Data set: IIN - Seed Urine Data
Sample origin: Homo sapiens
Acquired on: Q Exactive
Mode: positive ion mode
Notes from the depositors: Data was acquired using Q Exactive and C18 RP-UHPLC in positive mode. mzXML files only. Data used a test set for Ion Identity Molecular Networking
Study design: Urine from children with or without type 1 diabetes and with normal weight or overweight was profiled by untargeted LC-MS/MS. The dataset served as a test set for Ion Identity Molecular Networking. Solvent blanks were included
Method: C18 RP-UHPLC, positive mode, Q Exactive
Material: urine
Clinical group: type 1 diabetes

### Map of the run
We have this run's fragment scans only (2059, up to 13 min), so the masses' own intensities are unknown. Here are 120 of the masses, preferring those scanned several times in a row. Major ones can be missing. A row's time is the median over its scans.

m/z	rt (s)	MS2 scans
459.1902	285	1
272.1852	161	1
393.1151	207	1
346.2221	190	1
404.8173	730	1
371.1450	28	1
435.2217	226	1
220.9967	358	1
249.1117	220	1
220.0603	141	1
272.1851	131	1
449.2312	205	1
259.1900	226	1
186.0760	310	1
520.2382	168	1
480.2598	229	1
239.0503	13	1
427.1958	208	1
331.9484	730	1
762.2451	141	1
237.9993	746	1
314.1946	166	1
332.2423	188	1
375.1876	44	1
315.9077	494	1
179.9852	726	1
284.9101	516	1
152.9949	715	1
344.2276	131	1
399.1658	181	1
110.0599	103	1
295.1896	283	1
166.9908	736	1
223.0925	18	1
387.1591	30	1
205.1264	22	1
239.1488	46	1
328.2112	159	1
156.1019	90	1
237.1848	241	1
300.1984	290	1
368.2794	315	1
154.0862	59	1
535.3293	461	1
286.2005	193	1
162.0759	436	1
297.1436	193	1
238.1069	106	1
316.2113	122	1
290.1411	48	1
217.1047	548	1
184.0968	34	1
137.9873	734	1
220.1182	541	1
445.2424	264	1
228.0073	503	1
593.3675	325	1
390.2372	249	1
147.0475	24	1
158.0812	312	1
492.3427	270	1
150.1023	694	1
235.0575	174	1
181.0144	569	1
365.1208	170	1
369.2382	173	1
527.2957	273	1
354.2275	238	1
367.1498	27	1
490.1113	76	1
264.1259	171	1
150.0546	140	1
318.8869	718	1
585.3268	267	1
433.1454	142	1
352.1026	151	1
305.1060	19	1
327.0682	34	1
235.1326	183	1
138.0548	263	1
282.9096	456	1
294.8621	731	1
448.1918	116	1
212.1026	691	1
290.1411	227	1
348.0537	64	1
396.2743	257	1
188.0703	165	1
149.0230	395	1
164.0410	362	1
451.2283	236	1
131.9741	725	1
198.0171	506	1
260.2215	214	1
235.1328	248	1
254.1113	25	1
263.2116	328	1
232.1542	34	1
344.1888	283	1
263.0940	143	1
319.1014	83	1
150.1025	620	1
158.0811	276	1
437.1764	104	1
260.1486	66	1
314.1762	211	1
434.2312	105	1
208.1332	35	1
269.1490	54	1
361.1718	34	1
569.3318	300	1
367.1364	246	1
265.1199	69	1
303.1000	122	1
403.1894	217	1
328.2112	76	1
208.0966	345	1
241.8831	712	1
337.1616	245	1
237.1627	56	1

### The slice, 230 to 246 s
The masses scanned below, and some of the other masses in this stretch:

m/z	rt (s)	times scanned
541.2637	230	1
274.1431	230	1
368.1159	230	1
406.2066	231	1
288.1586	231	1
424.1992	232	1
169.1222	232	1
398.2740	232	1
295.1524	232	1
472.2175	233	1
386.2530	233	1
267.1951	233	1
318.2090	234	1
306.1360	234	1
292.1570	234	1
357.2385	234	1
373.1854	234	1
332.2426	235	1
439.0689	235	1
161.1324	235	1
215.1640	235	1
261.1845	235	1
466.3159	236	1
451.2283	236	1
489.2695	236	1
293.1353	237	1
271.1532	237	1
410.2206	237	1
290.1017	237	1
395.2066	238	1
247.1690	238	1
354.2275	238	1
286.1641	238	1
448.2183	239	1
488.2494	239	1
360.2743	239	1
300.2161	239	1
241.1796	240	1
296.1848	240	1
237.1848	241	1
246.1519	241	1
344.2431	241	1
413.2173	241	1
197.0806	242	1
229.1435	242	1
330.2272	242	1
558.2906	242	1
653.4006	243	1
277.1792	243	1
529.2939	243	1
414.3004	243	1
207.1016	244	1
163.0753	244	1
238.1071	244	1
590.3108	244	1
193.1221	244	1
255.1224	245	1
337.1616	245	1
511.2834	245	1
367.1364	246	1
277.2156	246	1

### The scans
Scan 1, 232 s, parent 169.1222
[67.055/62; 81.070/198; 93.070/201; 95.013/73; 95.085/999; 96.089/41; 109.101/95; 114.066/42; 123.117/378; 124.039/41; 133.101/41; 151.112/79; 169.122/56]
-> C10H17O2+; most likely C10H16O2 as [M+H]+. No structure assigned.
Candidates for C10H16O2 [M+H]+, with the chance of each: 3,6-dimethyl-octahydro-1-benzofuran-2-one, CC1CCC2C(C1)OC(=O)C2C: 25%; Iridomyrmecin, CC1CCC2C(C)C(=O)OCC12: 13%; 2-[(1R)-4-methylcyclohex-3-en-1-yl]propanoic acid, CC1=CCC(C(C)C(=O)O)CC1: 3%; CC(C)=CCC1CC(C)C(=O)O1 (in silico): 3%; not listed: 56%
Annotated peaks: m/z 67.055 C5H7+; m/z 81.070 C6H9+ (C4H8O2 lost); m/z 93.070 C7H9+ (C3H8O2 lost); m/z 95.085 C7H11+ (C3H6O2 lost); m/z 109.101 C8H13+ (C2H4O2 lost); m/z 123.117 C9H15+ (CH2O2 lost); m/z 133.101 C10H13+ (2 H2O lost); m/z 151.112 C10H15O+ (H2O lost); m/z 169.122 precursor

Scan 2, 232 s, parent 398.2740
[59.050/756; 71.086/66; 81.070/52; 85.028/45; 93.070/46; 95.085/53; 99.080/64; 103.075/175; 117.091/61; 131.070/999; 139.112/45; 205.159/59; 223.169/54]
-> C18H40NO8+; most likely C18H36O8 as [M+NH4]+. No structure assigned.
Candidates for C18H36O8 [M+NH4]+, with the chance of each: CC(O)COC(C)COC(C)COC(C)COC(C)COC(C)C(=O)O (in silico): 20%; CC(O)COC(C)COC(C)COC(C)C(=O)OC(C)COC(C)CO: 3%; not listed: 77%
Annotated peaks: m/z 59.050 C3H7O+; m/z 71.086 C5H11+; m/z 81.070 C6H9+; m/z 85.028 C4H5O2+; m/z 93.070 C7H9+; m/z 95.085 C7H11+; m/z 99.080 C6H11O+; m/z 103.075 C5H11O2+; m/z 117.091 C6H13O2+; m/z 131.070 C6H11O3+; m/z 139.112 C9H15O+; m/z 205.159 C14H21O+

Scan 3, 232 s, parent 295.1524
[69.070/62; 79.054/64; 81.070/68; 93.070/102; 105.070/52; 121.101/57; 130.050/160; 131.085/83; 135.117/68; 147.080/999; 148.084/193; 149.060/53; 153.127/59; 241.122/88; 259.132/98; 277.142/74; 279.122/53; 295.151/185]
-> The ion is C16H23O5+. Another ion of the same compound would help confirm this.
Annotated peaks: m/z 69.070 C5H9+; m/z 79.054 C6H7+; m/z 81.070 C6H9+; m/z 93.070 C7H9+; m/z 105.070 C8H9+; m/z 121.101 C9H13+; m/z 131.085 C10H11+; m/z 135.117 C10H15+; m/z 147.080 C10H11O+; m/z 149.060 C9H9O2+; m/z 153.127 C10H17O+; m/z 241.122 C16H17O2+ (3 H2O lost); m/z 259.132 C16H19O3+ (2 H2O lost); m/z 277.142 C16H21O4+ (H2O lost); m/z 279.122 C15H19O5+ (CH4 lost); m/z 295.151 precursor

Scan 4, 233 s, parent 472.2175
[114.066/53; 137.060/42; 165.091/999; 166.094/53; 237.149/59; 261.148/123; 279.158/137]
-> Likely alpha-CEHC glucuronide, Cc1c(C)c2c(c(C)c1OC1OC(C(=O)O)C(O)C(O)C1O)CCC(C)(CCC(=O)O)O2 or a close isomer (C22H30O10, [M+NH4]+). Class: Organooxygen compounds.
Candidates for C22H30O10 [M+NH4]+, with the chance of each: alpha-CEHC glucuronide, Cc1c(C)c2c(c(C)c1OC1OC(C(=O)O)C(O)C(O)C1O)CCC(C)(CCC(=O)O)O2: 35%; not listed: 65%
Annotated peaks: m/z 137.060 C8H9O2+; m/z 165.091 C10H13O2+; m/z 237.149 C14H21O3+; m/z 261.148 C16H21O3+; m/z 279.158 C16H23O4+

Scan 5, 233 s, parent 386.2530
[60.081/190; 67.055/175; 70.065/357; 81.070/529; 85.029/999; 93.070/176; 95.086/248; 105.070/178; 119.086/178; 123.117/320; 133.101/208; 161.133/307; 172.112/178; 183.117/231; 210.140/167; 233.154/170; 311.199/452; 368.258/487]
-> [M+H]+ of CAR 13:2;O2, C20H35NO6 (rule-based lipid annotation).
Annotated peaks: m/z 60.081 C3H10N+; m/z 67.055 C5H7+; m/z 70.065 C4H8N+; m/z 81.070 C6H9+; m/z 85.029 C4H5O2+; m/z 93.070 C7H9+; m/z 95.086 C7H11+; m/z 105.070 C8H9+; m/z 119.086 C9H11+; m/z 123.117 C9H15+; m/z 133.101 C10H13+; m/z 161.133 C12H17+; m/z 172.112 C12H14N+; m/z 183.117 C14H15+; m/z 210.140 C16H18+•

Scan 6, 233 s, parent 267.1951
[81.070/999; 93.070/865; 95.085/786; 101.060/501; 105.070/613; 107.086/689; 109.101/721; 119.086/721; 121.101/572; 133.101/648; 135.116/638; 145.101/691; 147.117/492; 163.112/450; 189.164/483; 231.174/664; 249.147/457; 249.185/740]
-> The ion is C16H27O3+.
Annotated peaks: m/z 81.070 C6H9+; m/z 93.070 C7H9+; m/z 95.085 C7H11+; m/z 101.060 C5H9O2+; m/z 105.070 C8H9+; m/z 107.086 C8H11+; m/z 109.101 C8H13+; m/z 119.086 C9H11+; m/z 121.101 C9H13+; m/z 133.101 C10H13+; m/z 135.116 C10H15+; m/z 145.101 C11H13+; m/z 147.117 C11H15+; m/z 163.112 C11H15O+; m/z 189.164 C14H21+ (C2H6O3 lost); m/z 231.174 C16H23O+ (2 H2O lost); m/z 249.185 C16H25O2+ (H2O lost)

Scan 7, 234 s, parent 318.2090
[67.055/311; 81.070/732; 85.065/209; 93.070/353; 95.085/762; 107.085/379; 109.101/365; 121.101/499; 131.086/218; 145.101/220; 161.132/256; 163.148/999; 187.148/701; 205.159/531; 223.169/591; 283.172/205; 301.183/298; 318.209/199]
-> C16H32NO3S+; most likely C16H28O3S as [M+NH4]+. No structure assigned.
Annotated peaks: m/z 67.055 C5H7+; m/z 81.070 C6H9+; m/z 85.065 C5H9O+; m/z 93.070 C7H9+; m/z 95.085 C7H11+; m/z 107.085 C8H11+; m/z 109.101 C8H13+; m/z 121.101 C9H13+; m/z 131.086 C10H11+; m/z 145.101 C11H13+; m/z 161.132 C12H17+; m/z 163.148 C12H19+; m/z 187.148 C14H19+; m/z 205.159 C14H21O+; m/z 223.169 C14H23O2+; m/z 283.172 C16H27O2S+ (H2O + NH3 lost); m/z 301.183 C16H29O3S+ (NH3 lost); m/z 318.209 precursor

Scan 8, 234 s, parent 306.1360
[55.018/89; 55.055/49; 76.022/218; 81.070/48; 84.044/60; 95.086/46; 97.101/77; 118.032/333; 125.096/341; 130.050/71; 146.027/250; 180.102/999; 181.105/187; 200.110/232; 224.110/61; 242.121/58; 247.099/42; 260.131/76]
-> C13H24NO5S+; most likely C13H23NO5S as [M+H]+. No structure assigned.
Annotated peaks: m/z 55.018 C3H3O+; m/z 55.055 C4H7+; m/z 76.022 C2H6NS+; m/z 81.070 C6H9+; m/z 84.044 C4H6NO+; m/z 95.086 C7H11+; m/z 97.101 C7H13+; m/z 118.032 C4H8NOS+; m/z 125.096 C8H13O+; m/z 130.050 C5H8NO3+; m/z 146.027 C5H8NO2S+; m/z 180.102 C10H14NO2+; m/z 200.110 C10H18NOS+; m/z 224.110 C12H18NOS+; m/z 242.121 C12H20NO2S+ (CH2O2 + H2O lost); m/z 247.099 C11H19O4S+ (C2H5NO lost); m/z 260.131 C12H22NO3S+ (CH2O2 lost)

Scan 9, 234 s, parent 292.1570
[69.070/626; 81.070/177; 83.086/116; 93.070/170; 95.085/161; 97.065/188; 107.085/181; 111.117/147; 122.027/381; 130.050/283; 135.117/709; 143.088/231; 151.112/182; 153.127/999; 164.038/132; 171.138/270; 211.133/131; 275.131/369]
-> C13H26NO4S+; most likely C13H25NO4S as [M+H]+. No structure assigned. Class: Carboxylic acids and derivatives.
Candidates for C13H25NO4S [M+H]+, with the chance of each: CCCCCCCC(CC(=O)O)SCC(N)C(=O)O (in silico): 17%; not listed: 83%
Annotated peaks: m/z 69.070 C5H9+; m/z 81.070 C6H9+; m/z 83.086 C6H11+; m/z 93.070 C7H9+; m/z 95.085 C7H11+; m/z 97.065 C6H9O+; m/z 107.085 C8H11+; m/z 111.117 C8H15+; m/z 122.027 C3H8NO2S+; m/z 130.050 C5H8NO3+; m/z 135.117 C10H15+; m/z 143.088 C8H15S+; m/z 151.112 C10H15O+; m/z 153.127 C10H17O+; m/z 164.038 C5H10NO3S+; m/z 171.138 C10H19O2+; m/z 211.133 C12H19O3+; m/z 275.131 C13H23O4S+ (NH3 lost)

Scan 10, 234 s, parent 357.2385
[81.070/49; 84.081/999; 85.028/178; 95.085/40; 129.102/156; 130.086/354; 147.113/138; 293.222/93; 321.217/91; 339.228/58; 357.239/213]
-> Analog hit: FA 12:2 amide of lysine | [M+H]+ | delta +31.9898 | +O2. Formula C18H32N2O5, [M+H]+. Reads as two more oxygens. The link is tentative.
Annotated peaks: m/z 81.070 C6H9+; m/z 84.081 C5H10N+; m/z 95.085 C7H11+; m/z 129.102 C6H13N2O+; m/z 130.086 C6H12NO2+; m/z 147.113 C6H15N2O2+; m/z 321.217 C18H29N2O3+ (2 H2O lost); m/z 339.228 C18H31N2O4+ (H2O lost); m/z 357.239 precursor

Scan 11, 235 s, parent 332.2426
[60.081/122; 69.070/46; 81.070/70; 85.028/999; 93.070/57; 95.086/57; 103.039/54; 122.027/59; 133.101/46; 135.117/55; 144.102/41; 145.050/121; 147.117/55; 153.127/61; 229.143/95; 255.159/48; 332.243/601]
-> [M+H]+ of CAR 10:0;O, C17H33NO5 (rule-based lipid annotation).
Annotated peaks: m/z 60.081 C3H10N+; m/z 69.070 C5H9+; m/z 81.070 C6H9+; m/z 85.028 C4H5O2+; m/z 93.070 C7H9+; m/z 95.086 C7H11+; m/z 103.039 C4H7O3+; m/z 133.101 C10H13+; m/z 135.117 C10H15+; m/z 144.102 C7H14NO2+; m/z 145.050 C6H9O4+; m/z 147.117 C11H15+; m/z 153.127 C10H17O+; m/z 229.143 C12H21O4+; m/z 255.159 C14H23O4+; m/z 332.243 precursor

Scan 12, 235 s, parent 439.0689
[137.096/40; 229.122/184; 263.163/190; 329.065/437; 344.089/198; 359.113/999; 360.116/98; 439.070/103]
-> Tentative composition C19H19O10S+.
Annotated peaks: m/z 137.096 C9H13O+; m/z 229.122 C15H17O2+; m/z 329.065 C17H13O7+; m/z 344.089 C18H16O7+•; m/z 359.113 C19H19O7+ (SO3 lost); m/z 439.070 precursor

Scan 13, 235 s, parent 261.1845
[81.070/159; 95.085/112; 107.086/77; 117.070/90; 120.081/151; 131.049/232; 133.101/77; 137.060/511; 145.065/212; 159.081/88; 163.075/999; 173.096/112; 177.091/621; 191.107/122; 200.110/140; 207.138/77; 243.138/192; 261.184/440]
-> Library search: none. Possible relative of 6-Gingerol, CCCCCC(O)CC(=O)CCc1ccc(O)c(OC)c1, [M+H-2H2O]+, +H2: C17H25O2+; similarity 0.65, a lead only. Formula candidates: C17H25O2+, score 0.55. Assuming C17H25O2+: fragments: 207.138 C13H19O2+, 191.107 C12H15O2+, 177.091 C11H13O2+, 173.096 C12H13O+, 163.075 C10H11O2+, 159.081 C11H11O+, 145.065 C10H9O+, 137.060 C8H9O2+, 133.101 C10H13+, 131.049 C9H7O+, 117.070 C9H9+, 107.086 C8H11+, 95.085 C7H11+, 81.070 C6H9+.

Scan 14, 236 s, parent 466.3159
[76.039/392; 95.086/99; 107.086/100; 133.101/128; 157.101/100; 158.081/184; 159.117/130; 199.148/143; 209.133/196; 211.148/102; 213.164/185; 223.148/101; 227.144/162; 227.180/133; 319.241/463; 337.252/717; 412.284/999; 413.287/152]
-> [M+H]+ of glycocholic acid (C26H43NO6); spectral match. CC(CCC(O)=NCC(=O)O)C1CCC2C3C(O)CC4CC(O)CCC4(C)C3CC(O)C12C.
Annotated peaks: m/z 76.039 C2H6NO2+; m/z 95.086 C7H11+; m/z 107.086 C8H11+; m/z 133.101 C10H13+; m/z 157.101 C12H13+; m/z 158.081 C7H12NO3+ (*C(C)CCC(O)=NCC(=O)O); m/z 159.117 C12H15+; m/z 199.148 C15H19+; m/z 209.133 C16H17+; m/z 211.148 C16H19+; m/z 213.164 C16H21+; m/z 223.148 C17H19+; m/z 227.144 C16H19O+; m/z 227.180 C17H23+; m/z 319.241 C24H31+; m/z 337.252 C24H33O+; m/z 412.284 C26H38NO3+ (3 H2O lost)

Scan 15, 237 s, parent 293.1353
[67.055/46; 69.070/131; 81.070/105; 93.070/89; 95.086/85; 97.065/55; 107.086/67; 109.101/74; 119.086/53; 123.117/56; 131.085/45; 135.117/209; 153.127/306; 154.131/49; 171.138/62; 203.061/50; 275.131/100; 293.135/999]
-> The ion is C14H22NaO5+. Another ion of the same compound would help confirm this.
Annotated peaks: m/z 67.055 C5H7+; m/z 69.070 C5H9+; m/z 81.070 C6H9+; m/z 93.070 C7H9+; m/z 95.086 C7H11+; m/z 97.065 C6H9O+; m/z 107.086 C8H11+; m/z 109.101 C8H13+; m/z 119.086 C9H11+; m/z 123.117 C9H15+; m/z 131.085 C10H11+; m/z 135.117 C10H15+; m/z 153.127 C10H17O+; m/z 171.138 C10H19O2+; m/z 293.135 precursor

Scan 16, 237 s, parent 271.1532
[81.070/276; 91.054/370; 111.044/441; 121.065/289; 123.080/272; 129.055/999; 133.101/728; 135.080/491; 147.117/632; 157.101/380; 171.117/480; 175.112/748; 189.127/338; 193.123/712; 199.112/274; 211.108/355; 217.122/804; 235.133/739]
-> The ion is C14H23O5+.
Annotated peaks: m/z 81.070 C6H9+; m/z 91.054 C7H7+; m/z 111.044 C6H7O2+; m/z 121.065 C8H9O+; m/z 123.080 C8H11O+; m/z 129.055 C6H9O3+; m/z 133.101 C10H13+; m/z 135.080 C9H11O+; m/z 147.117 C11H15+; m/z 157.101 C12H13+; m/z 171.117 C13H15+; m/z 175.112 C12H15O+; m/z 189.127 C13H17O+; m/z 193.123 C12H17O2+ (C2H6O3 lost); m/z 199.112 C14H15O+; m/z 217.122 C14H17O2+ (3 H2O lost); m/z 235.133 C14H19O3+ (2 H2O lost)

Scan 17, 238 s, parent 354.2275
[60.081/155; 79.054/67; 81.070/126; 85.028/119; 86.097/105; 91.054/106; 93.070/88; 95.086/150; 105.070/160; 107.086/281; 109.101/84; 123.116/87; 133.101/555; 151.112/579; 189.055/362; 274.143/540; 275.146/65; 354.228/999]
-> C19H32NO5+; most likely C19H31NO5 as [M+H]+. No structure assigned.
Candidates for C19H31NO5 [M+H]+, with the chance of each: CCC=CCC1C(=O)CCC1CC(=O)OC(CC(=O)[O-])C[N+](C)(C)C (in silico): 19%; not listed: 81%
Annotated peaks: m/z 60.081 C3H10N+; m/z 79.054 C6H7+; m/z 81.070 C6H9+; m/z 85.028 C4H5O2+; m/z 86.097 C5H12N+; m/z 91.054 C7H7+; m/z 93.070 C7H9+; m/z 95.086 C7H11+; m/z 105.070 C8H9+; m/z 107.086 C8H11+; m/z 109.101 C8H13+; m/z 123.116 C9H15+; m/z 133.101 C10H13+; m/z 151.112 C10H15O+; m/z 189.055 C11H9O3+; m/z 274.143 C16H20NO3+; m/z 354.228 precursor

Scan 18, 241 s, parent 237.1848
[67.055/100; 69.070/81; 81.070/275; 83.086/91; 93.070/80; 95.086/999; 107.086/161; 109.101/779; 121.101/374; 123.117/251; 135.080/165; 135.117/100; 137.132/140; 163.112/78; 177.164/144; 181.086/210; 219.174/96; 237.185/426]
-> The ion is C15H25O2+.
Annotated peaks: m/z 67.055 C5H7+; m/z 69.070 C5H9+; m/z 81.070 C6H9+; m/z 83.086 C6H11+; m/z 93.070 C7H9+; m/z 95.086 C7H11+; m/z 107.086 C8H11+; m/z 109.101 C8H13+; m/z 121.101 C9H13+; m/z 123.117 C9H15+; m/z 135.080 C9H11O+; m/z 135.117 C10H15+; m/z 137.132 C10H17+; m/z 163.112 C11H15O+ (C4H10O lost); m/z 177.164 C13H21+ (C2H4O2 lost); m/z 219.174 C15H23O+ (H2O lost); m/z 237.185 precursor

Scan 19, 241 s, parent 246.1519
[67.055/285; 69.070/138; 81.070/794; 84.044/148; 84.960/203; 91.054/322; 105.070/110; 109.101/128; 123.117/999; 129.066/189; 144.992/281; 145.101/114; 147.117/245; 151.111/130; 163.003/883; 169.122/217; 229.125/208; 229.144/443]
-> Tentative composition C12H24NO2S+. This spectrum alone may not be enough to confirm it.
Annotated peaks: m/z 67.055 C5H7+; m/z 69.070 C5H9+; m/z 81.070 C6H9+; m/z 84.044 C4H6NO+; m/z 91.054 C7H7+; m/z 105.070 C8H9+; m/z 109.101 C8H13+; m/z 123.117 C9H15+; m/z 145.101 C11H13+; m/z 147.117 C11H15+; m/z 151.111 C10H15O+; m/z 169.122 C10H17O2+ (C2H7NS lost); m/z 229.125 C12H21O2S+ (NH3 lost)

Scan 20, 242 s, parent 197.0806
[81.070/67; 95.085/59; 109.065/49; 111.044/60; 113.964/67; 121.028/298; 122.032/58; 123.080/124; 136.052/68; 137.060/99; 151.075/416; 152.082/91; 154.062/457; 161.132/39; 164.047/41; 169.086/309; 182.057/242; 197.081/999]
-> The ion is C10H13O4+.
Annotated peaks: m/z 81.070 C6H9+; m/z 95.085 C7H11+; m/z 109.065 C7H9O+ (C3H4O3 lost); m/z 111.044 C6H7O2+ (C4H6O2 lost); m/z 121.028 C7H5O2+ (C3H8O2 lost); m/z 123.080 C8H11O+ (C2H2O3 lost); m/z 136.052 C8H8O2+•; m/z 137.060 C8H9O2+ (C2H4O2 lost); m/z 151.075 C9H11O2+ (CH2O2 lost); m/z 154.062 C8H10O3+•; m/z 169.086 C9H13O3+ (CO lost); m/z 182.057 C9H10O4+•; m/z 197.081 precursor

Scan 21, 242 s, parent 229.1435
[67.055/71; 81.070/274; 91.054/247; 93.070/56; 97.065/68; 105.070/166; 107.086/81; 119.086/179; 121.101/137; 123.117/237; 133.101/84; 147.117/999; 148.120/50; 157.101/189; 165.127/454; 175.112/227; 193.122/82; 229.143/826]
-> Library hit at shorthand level: FA 12:2;O2 | C12H20O4 | [M+H]+.
Annotated peaks: m/z 67.055 C5H7+; m/z 81.070 C6H9+; m/z 91.054 C7H7+; m/z 93.070 C7H9+; m/z 97.065 C6H9O+; m/z 105.070 C8H9+; m/z 107.086 C8H11+; m/z 119.086 C9H11+; m/z 121.101 C9H13+; m/z 123.117 C9H15+; m/z 133.101 C10H13+; m/z 147.117 C11H15+; m/z 157.101 C12H13+; m/z 165.127 C11H17O+ (CH2O2 + H2O lost); m/z 175.112 C12H15O+ (3 H2O lost); m/z 193.122 C12H17O2+ (2 H2O lost); m/z 229.143 precursor

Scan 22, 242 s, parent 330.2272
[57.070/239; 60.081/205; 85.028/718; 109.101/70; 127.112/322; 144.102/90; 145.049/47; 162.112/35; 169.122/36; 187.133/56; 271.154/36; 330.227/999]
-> Fragments are those of a acylcarnitine. Mass fits CAR 10:1;O, C17H31NO5, as [M+H]+.
Annotated peaks: m/z 57.070 C4H9+; m/z 60.081 C3H10N+; m/z 85.028 C4H5O2+; m/z 109.101 C8H13+; m/z 127.112 C8H15O+; m/z 144.102 C7H14NO2+; m/z 145.049 C6H9O4+; m/z 162.112 C7H16NO3+; m/z 169.122 C10H17O2+; m/z 187.133 C10H19O3+; m/z 271.154 C14H23O5+ (C3H9N lost); m/z 330.227 precursor

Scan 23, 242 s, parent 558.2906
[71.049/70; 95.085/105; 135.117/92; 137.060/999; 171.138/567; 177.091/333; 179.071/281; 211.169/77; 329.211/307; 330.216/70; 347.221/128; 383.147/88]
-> Tentative composition C27H44NO11+. Another ion of the same compound would help confirm this.
Annotated peaks: m/z 71.049 C4H7O+; m/z 95.085 C7H11+; m/z 135.117 C10H15+; m/z 137.060 C8H9O2+; m/z 171.138 C10H19O2+; m/z 177.091 C11H13O2+; m/z 179.071 C10H11O3+; m/z 211.169 C13H23O2+; m/z 329.211 C21H29O3+; m/z 347.221 C21H31O4+

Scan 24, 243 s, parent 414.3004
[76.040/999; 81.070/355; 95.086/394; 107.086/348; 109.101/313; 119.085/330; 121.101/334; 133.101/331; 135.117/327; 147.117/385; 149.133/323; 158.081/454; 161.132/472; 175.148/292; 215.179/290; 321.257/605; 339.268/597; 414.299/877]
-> The ion is C26H40NO3+.
Annotated peaks: m/z 76.040 C2H6NO2+; m/z 81.070 C6H9+; m/z 95.086 C7H11+; m/z 107.086 C8H11+; m/z 109.101 C8H13+; m/z 119.085 C9H11+; m/z 121.101 C9H13+; m/z 133.101 C10H13+; m/z 135.117 C10H15+; m/z 147.117 C11H15+; m/z 149.133 C11H17+; m/z 158.081 C7H12NO3+; m/z 161.132 C12H17+; m/z 175.148 C13H19+; m/z 215.179 C16H23+; m/z 321.257 C24H33+ (C2H7NO3 lost); m/z 339.268 C24H35O+ (C2H5NO2 lost); m/z 414.299 precursor

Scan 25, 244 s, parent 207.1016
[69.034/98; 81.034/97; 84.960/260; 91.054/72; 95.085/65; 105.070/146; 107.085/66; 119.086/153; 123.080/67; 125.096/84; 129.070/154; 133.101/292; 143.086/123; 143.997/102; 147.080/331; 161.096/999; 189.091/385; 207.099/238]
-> The ion is C12H15O3+.
Annotated peaks: m/z 69.034 C4H5O+; m/z 81.034 C5H5O+; m/z 91.054 C7H7+; m/z 95.085 C7H11+; m/z 105.070 C8H9+; m/z 107.085 C8H11+; m/z 119.086 C9H11+ (C3H4O3 lost); m/z 123.080 C8H11O+ (C4H4O2 lost); m/z 125.096 C8H13O+ (C4H2O2 lost); m/z 129.070 C10H9+ (C2H6O3 lost); m/z 133.101 C10H13+ (C2H2O3 lost); m/z 143.086 C11H11+ (CH2O2 + H2O lost); m/z 147.080 C10H11O+ (C2H4O2 lost); m/z 161.096 C11H13O+ (CH2O2 lost); m/z 189.091 C12H13O2+ (H2O lost); m/z 207.099 precursor

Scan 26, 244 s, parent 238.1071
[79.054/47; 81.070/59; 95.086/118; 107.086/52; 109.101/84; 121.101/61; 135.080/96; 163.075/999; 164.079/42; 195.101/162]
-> The ion is C12H16NO4+.
Annotated peaks: m/z 79.054 C6H7+; m/z 81.070 C6H9+; m/z 95.086 C7H11+; m/z 107.086 C8H11+; m/z 109.101 C8H13+; m/z 121.101 C9H13+; m/z 135.080 C9H11O+; m/z 163.075 C10H11O2+ (C2H5NO2 lost); m/z 195.101 C11H15O3+ (HNCO lost)

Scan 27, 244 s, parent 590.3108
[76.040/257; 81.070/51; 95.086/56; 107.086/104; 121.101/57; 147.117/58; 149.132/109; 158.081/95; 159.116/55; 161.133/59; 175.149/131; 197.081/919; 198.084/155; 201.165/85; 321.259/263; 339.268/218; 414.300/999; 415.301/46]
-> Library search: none. Formula candidates: C35H44NO7+, score 0.55. Assuming C35H44NO7+: peaks explained: 339.268 C24H35O+, 321.259 C24H33+, 197.081 C10H13O4+, 175.149 C13H19+, 161.133 C12H17+, 159.116 C12H15+, 158.081 C7H12NO3+, 149.132 C11H17+, 147.117 C11H15+, 121.101 C9H13+, 107.086 C8H11+, 95.086 C7H11+, 81.070 C6H9+, 76.040 C2H6NO2+.

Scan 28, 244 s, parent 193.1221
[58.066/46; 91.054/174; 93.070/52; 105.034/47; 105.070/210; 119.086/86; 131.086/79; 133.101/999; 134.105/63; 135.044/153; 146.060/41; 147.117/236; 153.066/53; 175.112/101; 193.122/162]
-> Appears at about the same time as scan 21, and the two masses fit one molecule, C12H20O4, as [M+H]+ there and [M+H-2H2O]+ here. That would make the ion C12H17O2+.
Annotated peaks: m/z 91.054 C7H7+; m/z 93.070 C7H9+; m/z 105.034 C7H5O+ (C5H12O lost); m/z 105.070 C8H9+ (C4H8O2 lost); m/z 119.086 C9H11+ (C3H6O2 lost); m/z 131.086 C10H11+ (C2H6O2 lost); m/z 133.101 C10H13+ (C2H4O2 lost); m/z 135.044 C8H7O2+ (C4H10 lost); m/z 147.117 C11H15+ (CH2O2 lost); m/z 175.112 C12H15O+ (H2O lost); m/z 193.122 precursor

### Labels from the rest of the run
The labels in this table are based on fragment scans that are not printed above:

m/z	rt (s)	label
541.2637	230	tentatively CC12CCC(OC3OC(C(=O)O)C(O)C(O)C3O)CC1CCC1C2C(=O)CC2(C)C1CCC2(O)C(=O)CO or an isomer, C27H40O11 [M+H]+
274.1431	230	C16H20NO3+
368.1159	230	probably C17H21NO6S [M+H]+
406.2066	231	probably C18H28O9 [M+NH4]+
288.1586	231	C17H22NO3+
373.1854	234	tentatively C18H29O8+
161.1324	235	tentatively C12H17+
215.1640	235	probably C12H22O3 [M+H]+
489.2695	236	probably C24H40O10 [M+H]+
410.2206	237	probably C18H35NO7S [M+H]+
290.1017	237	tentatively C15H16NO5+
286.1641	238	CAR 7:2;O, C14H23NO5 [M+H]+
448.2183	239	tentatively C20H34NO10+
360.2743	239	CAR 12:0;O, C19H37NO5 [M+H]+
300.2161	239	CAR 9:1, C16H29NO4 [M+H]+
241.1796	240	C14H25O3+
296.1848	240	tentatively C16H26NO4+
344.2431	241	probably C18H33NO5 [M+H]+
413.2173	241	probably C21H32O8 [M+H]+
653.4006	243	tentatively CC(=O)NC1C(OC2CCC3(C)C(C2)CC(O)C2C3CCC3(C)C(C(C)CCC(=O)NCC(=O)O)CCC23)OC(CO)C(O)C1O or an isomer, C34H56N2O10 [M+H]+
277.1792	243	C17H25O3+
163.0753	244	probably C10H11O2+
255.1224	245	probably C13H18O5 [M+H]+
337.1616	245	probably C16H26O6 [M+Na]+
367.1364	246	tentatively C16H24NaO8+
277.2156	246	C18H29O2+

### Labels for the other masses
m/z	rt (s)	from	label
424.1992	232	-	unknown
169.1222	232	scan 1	probably C10H16O2 [M+H]+
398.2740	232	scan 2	probably C18H36O8 [M+NH4]+
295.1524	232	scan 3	probably C16H23O5+
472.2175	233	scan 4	likely alpha-CEHC glucuronide or an isomer, C22H30O10 [M+NH4]+
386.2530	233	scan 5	CAR 13:2;O2, C20H35NO6 [M+H]+
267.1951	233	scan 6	C16H27O3+
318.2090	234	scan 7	probably C16H28O3S [M+NH4]+
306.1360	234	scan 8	probably C13H23NO5S [M+H]+
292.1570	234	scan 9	probably C13H25NO4S [M+H]+
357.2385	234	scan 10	probably C18H32N2O5 [M+H]+
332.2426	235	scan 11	CAR 10:0;O, C17H33NO5 [M+H]+
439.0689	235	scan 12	tentatively C19H19O10S+
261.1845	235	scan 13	unknown
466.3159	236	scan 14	putatively glycocholic acid, C26H43NO6 [M+H]+
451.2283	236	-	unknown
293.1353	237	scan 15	probably C14H22NaO5+
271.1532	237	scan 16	C14H23O5+
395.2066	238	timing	probably [M+H-H2O]+ of the molecule that gives 413.2173 (C21H32O8)
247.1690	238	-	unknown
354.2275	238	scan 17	probably C19H31NO5 [M+H]+
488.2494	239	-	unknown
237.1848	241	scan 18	C15H25O2+
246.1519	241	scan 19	tentatively C12H24NO2S+
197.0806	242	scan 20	C10H13O4+
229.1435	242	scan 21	putatively FA 12:2;O2, C12H20O4 [M+H]+
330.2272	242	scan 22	CAR 10:1;O, C17H31NO5 [M+H]+
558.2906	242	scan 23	tentatively C27H44NO11+
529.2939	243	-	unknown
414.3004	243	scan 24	C26H40NO3+
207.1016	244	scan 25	C12H15O3+
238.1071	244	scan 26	C12H16NO4+
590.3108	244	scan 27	unknown
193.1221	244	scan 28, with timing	probably [M+H-2H2O]+ of the molecule that gives 229.1435 (putatively FA 12:2;O2)
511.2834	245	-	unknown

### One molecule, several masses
- At 241 s, 2 masses probably come from one molecule, C21H32O8: 413.2173 [M+H]+ and 395.2066 [M+H-H2O]+.
- At 242 s, 2 masses probably come from one molecule, putatively FA 12:2;O2 (C12H20O4): 229.1435 [M+H]+ and 193.1221 [M+H-2H2O]+.